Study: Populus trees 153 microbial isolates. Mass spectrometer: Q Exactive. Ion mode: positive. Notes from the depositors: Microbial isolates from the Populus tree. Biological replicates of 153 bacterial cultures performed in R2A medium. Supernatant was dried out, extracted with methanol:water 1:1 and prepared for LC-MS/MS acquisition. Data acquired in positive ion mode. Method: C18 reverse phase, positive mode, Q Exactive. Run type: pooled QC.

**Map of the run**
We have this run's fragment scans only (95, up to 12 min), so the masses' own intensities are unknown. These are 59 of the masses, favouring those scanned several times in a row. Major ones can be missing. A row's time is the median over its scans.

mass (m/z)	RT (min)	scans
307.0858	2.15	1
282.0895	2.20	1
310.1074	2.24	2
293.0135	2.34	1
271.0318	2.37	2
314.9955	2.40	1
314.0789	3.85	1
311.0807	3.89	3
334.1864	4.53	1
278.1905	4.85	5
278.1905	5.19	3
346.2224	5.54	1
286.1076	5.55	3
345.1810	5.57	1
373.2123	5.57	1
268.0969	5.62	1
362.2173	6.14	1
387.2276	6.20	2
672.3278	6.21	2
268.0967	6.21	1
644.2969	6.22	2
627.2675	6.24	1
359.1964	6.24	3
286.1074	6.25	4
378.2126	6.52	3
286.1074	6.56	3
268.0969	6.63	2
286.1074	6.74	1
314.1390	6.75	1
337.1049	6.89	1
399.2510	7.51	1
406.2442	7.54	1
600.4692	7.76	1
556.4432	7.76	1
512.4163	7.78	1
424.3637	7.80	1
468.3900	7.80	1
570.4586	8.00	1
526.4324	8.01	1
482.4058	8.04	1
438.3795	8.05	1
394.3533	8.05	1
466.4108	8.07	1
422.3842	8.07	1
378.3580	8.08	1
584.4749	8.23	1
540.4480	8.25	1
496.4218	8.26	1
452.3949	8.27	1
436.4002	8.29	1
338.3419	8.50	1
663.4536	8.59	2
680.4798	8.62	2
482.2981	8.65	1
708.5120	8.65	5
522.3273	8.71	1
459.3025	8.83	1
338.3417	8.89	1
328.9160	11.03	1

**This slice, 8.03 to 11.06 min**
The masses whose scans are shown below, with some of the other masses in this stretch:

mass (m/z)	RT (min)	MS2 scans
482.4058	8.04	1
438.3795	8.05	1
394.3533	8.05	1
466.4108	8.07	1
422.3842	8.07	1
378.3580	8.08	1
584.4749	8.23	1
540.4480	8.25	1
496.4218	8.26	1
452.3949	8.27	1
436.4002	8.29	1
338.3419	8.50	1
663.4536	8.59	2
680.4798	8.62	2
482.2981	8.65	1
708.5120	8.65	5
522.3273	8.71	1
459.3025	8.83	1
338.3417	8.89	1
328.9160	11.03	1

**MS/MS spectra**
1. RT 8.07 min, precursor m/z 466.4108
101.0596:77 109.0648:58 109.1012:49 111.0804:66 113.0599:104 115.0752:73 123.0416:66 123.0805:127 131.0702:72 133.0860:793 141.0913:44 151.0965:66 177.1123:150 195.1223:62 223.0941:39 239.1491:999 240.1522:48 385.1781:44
Best ion formula, uncertain: C25H56NO6+. Estimated probability 0.57.
Structure candidates for C25H52O6 [M+NH4]+, most likely first: CCCCCCCCCCCCCCCOCCOCCOCCOCCOCCO (22%); CCCCCCCCCCCCCC(C)OCCOCCOCCOCCOCCO (in silico) (3%); not listed (75%)
Annotated peaks: 101.0596: C5H9O2+; 109.0648: C7H9O+; 109.1012: C8H13+; 111.0804: C7H11O+; 113.0599: C6H9O2+; 115.0752: C6H11O2+; 123.0805: C8H11O+; 131.0702: C6H11O3+; 141.0913: C8H13O2+; 151.0965: C6H15O4+; 195.1223: C8H19O5+; 239.1491: C10H23O6+

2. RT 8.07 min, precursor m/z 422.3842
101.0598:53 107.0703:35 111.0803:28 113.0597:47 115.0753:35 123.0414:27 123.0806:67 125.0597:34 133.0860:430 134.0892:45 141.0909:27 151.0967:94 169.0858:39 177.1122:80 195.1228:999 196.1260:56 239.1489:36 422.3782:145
Ion C23H52NO5+, likely [M+NH4]+ of C23H48O5; structure open. Estimated probability 0.84.
Structure candidates for C23H48O5 [M+NH4]+, most likely first: 2-[2-[2-(2-pentadecoxyethoxy)ethoxy]ethoxy]ethanol, CCCCCCCCCCCCCCCOCCOCCOCCOCCO (48%); not listed (52%)
Annotated peaks: 101.0598: C5H9O2+; 113.0597: C6H9O2+; 123.0806: C8H11O+; 151.0967: C6H15O4+; 195.1228: C8H19O5+

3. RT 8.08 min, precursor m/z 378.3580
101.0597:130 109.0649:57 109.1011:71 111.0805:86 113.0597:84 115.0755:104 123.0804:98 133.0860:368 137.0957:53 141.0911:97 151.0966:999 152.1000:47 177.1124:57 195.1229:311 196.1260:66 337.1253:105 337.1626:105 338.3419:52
[M+NH4]+ of C21H44O4; a weak lead is 2-[2-(2-pentadecoxyethoxy)ethoxy]ethanol, CCCCCCCCCCCCCCCOCCOCCOCCO or something close to it. Estimated probability 0.53.
Annotated peaks: 101.0597: C5H9O2+; 109.0649: C7H9O+; 109.1011: C8H13+; 111.0805: C7H11O+; 113.0597: C6H9O2+; 115.0755: C6H11O2+; 123.0804: C8H11O+; 137.0957: C9H13O+; 141.0911: C8H13O2+; 151.0966: C6H15O4+

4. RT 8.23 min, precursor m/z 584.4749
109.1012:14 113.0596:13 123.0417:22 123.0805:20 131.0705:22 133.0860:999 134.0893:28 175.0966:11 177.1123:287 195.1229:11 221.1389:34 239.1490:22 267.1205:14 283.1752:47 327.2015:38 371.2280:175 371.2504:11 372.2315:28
Best ion formula, uncertain: C30H66NO9+. Estimated probability 0.66. Likely class: Organooxygen compounds.
Structure candidates for C30H62O9 [M+NH4]+, most likely first: CCCCCCCCCCCCCCOCCOCCOCCOCCOCCOCCOCCOCCO (47%); not listed (53%)
Annotated peaks: 133.0860: C6H13O3+; 177.1123: C8H17O4+; 283.1752: C12H27O7+; 371.2280: C16H35O9+

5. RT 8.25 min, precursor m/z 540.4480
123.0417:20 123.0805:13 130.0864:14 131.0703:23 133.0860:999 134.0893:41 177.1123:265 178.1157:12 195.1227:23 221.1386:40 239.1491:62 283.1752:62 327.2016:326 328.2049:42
[M+NH4]+ of C28H58O8; a weak lead is CCCCCCCCCCCCCCOCCOCCOCCOCCOCCOCCOCCO or something close to it. Estimated probability 0.51. Likely class: Organooxygen compounds.
Annotated peaks: 239.1491: C10H23O6+; 283.1752: C12H27O7+; 327.2016: C14H31O8+

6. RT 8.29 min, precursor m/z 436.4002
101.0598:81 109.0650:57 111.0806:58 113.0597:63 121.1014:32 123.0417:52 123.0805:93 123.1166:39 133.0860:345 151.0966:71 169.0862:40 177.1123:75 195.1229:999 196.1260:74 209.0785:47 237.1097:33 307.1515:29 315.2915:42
[M+NH4]+ of C24H50O5; a weak lead is 2-[2-[2-(2-hexadecoxyethoxy)ethoxy]ethoxy]ethanol, CCCCCCCCCCCCCCCCOCCOCCOCCOCCO or something close to it. Estimated probability 0.68. Likely class: Organooxygen compounds.
Annotated peaks: 101.0598: C5H9O2+; 109.0650: C7H9O+; 111.0806: C7H11O+; 113.0597: C6H9O2+; 123.0805: C8H11O+; 151.0966: C6H15O4+; 195.1229: C8H19O5+

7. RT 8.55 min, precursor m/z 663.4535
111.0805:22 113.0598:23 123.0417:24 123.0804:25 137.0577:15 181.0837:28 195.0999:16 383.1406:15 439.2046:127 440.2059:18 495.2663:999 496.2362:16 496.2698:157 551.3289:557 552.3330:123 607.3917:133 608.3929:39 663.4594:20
Neutral formula C42H63O4P ([M+H]+); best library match Tris(2,4-di-tert-butylphenyl)phosphate, SMILES CC(C)(C)c1ccc(OP(=O)(Oc2ccc(C(C)(C)C)cc2C(C)(C)C)Oc2ccc(C(C)(C)C)cc2C(C)(C)C)c(C(C)(C)C)c1.
Annotated peaks: 383.1406: C22H24O4P+; 439.2046: C26H32O4P+; 495.2663: C30H40O4P+; 551.3289: C34H48O4P+; 607.3917: C38H56O4P+; 663.4594: precursor

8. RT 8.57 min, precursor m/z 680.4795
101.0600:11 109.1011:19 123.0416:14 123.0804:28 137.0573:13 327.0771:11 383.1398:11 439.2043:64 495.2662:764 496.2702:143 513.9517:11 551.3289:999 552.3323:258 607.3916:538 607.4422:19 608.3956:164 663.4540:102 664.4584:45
Appears at about the same time as scan 7, and the two masses fit one molecule, C42H63O4P, as [M+H]+ there and [M+NH4]+ here. [M+NH4]+ of C42H63O4P, probably Tris(2,4-di-tert-butylphenyl)phosphate, CC(C)(C)c1ccc(OP(=O)(Oc2ccc(C(C)(C)C)cc2C(C)(C)C)Oc2ccc(C(C)(C)C)cc2C(C)(C)C)c(C(C)(C)C)c1. Estimated probability 0.79. Likely class: Organic phosphoric acids and derivatives.
Structure candidates for C42H63O4P [M+NH4]+, most likely first: Tris(2,4-di-tert-butylphenyl)phosphate, CC(C)(C)c1ccc(OP(=O)(Oc2ccc(C(C)(C)C)cc2C(C)(C)C)Oc2ccc(C(C)(C)C)cc2C(C)(C)C)c(C(C)(C)C)c1 (79%); not listed (21%)
Annotated peaks: 439.2043: C26H32O4P+; 495.2662: C30H40O4P+; 551.3289: C34H48O4P+; 607.3916: C38H56O4P+; 663.4540: C42H64O4P+

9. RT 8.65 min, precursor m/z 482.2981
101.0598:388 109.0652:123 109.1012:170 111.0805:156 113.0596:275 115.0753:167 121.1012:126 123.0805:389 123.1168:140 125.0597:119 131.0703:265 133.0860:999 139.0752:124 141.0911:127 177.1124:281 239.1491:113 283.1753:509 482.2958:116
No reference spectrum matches. Formula candidates: C22H44NO10+ 0.15. Fragments with one fitting formula: 141.0911 C8H13O2+, 133.0860 C6H13O3+, 131.0703 C6H11O3+, 125.0597 C7H9O2+, 123.1168 C9H15+, 123.0805 C8H11O+, 121.1012 C9H13+, 115.0753 C6H11O2+, 113.0596 C6H9O2+, 111.0805 C7H11O+, 109.1012 C8H13+, 109.0652 C7H9O+, 101.0598 C5H9O2+. Possible markers: 133.0860 (polyethylene glycol unit).

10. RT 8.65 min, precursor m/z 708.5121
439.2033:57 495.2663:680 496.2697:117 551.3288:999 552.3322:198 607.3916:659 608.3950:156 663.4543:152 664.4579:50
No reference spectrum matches. Formula candidates: C44H71NO4P+ 0.11. Neutral losses: C2H7N to 663.4543.

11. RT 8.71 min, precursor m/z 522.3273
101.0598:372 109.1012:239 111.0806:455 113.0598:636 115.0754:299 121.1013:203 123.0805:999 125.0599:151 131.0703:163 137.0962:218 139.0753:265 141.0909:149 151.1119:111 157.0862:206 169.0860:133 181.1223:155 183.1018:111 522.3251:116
Best ion formula, uncertain: C25H48NO10+. Estimated probability 0.52.
Annotated peaks: 101.0598: C5H9O2+; 109.1012: C8H13+; 111.0806: C7H11O+; 113.0598: C6H9O2+; 115.0754: C6H11O2+; 121.1013: C9H13+; 123.0805: C8H11O+; 125.0599: C7H9O2+; 131.0703: C6H11O3+; 137.0962: C9H13O+; 139.0753: C8H11O2+; 141.0909: C8H13O2+; 151.1119: C10H15O+; 157.0862: C8H13O3+; 169.0860: C9H13O3+; 181.1223: C11H17O2+; 183.1018: C10H15O3+; 522.3251: precursor

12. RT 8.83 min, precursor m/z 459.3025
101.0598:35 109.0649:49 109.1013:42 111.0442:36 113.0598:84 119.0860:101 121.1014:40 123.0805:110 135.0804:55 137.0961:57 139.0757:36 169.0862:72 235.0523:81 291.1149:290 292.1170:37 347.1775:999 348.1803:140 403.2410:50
Ion C28H44O3P+, likely [M+H]+ of C28H43O3P; structure open. Estimated probability 0.87.
Structure candidates for C28H43O3P [M+H]+, most likely first: bis(2,4-ditert-butylphenyl) hydrogen phosphite, CC(C)(C)c1ccc(OP(O)Oc2ccc(C(C)(C)C)cc2C(C)(C)C)c(C(C)(C)C)c1 (32%); bis(2,6-ditert-butylphenyl) hydrogen phosphite, CC(C)(C)c1cccc(C(C)(C)C)c1OP(O)Oc1c(C(C)(C)C)cccc1C(C)(C)C (5%); CC(C)(C)c1cc(-c2cc(C(C)(C)C)cc(C(C)(C)C)c2OPO)c(O)c(C(C)(C)C)c1 (4%); bis(3,4-ditert-butylphenyl) hydrogen phosphite, CC(C)(C)c1ccc(OP(O)Oc2ccc(C(C)(C)C)c(C(C)(C)C)c2)cc1C(C)(C)C (3%); bis(3,5-ditert-butylphenyl) hydrogen phosphite, CC(C)(C)c1cc(OP(O)Oc2cc(C(C)(C)C)cc(C(C)(C)C)c2)cc(C(C)(C)C)c1 (3%); not listed (53%)
Annotated peaks: 109.1013: C8H13+; 119.0860: C9H11+; 121.1014: C9H13+; 235.0523: C12H12O3P+; 291.1149: C16H20O3P+; 347.1775: C20H28O3P+; 403.2410: C24H36O3P+

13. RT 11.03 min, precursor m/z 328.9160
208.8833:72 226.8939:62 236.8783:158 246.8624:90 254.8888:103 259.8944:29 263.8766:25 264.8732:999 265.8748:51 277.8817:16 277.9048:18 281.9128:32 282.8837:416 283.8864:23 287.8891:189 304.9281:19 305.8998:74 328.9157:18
Reads as inorganic or metal-containing ion. Estimated probability 0.80.

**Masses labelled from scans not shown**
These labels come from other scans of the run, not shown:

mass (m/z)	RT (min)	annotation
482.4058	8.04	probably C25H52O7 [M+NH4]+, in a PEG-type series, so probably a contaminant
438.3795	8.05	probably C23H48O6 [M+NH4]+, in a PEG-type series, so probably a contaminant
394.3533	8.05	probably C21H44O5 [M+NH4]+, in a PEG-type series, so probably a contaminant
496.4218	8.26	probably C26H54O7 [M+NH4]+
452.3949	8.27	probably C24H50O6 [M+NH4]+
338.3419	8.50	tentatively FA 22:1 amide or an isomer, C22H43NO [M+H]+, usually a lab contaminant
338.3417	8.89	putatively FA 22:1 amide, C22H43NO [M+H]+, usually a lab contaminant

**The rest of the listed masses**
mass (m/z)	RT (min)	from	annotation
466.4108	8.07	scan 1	tentatively C25H56NO6+
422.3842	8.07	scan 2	probably C23H48O5 [M+NH4]+
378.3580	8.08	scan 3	tentatively 2-[2-(2-pentadecoxyethoxy)ethoxy]ethanol or an isomer, C21H44O4 [M+NH4]+, usually a lab contaminant
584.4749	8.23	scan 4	tentatively C30H66NO9+
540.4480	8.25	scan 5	tentatively CCCCCCCCCCCCCCOCCOCCOCCOCCOCCOCCOCCO or an isomer, C28H58O8 [M+NH4]+, usually a lab contaminant
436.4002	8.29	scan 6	tentatively 2-[2-[2-(2-hexadecoxyethoxy)ethoxy]ethoxy]ethanol or an isomer, C24H50O5 [M+NH4]+, usually a lab contaminant
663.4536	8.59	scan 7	putatively Tris(2,4-di-tert-butylphenyl)phosphate, C42H63O4P [M+H]+, usually a lab contaminant
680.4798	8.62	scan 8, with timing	probably [M+NH4]+ of the molecule that gives 663.4536 (putatively Tris(2,4-di-tert-butylphenyl)phosphate), usually a lab contaminant
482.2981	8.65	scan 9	unknown
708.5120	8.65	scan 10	unknown
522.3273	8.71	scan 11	tentatively C25H48NO10+
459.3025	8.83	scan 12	probably C28H43O3P [M+H]+
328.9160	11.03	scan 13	probably an inorganic or metal-containing ion

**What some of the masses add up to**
- At 8.59 min, 2 masses probably come from one molecule, putatively Tris(2,4-di-tert-butylphenyl)phosphate (C42H63O4P), usually a lab contaminant: 663.4536 [M+H]+ and 680.4798 [M+NH4]+.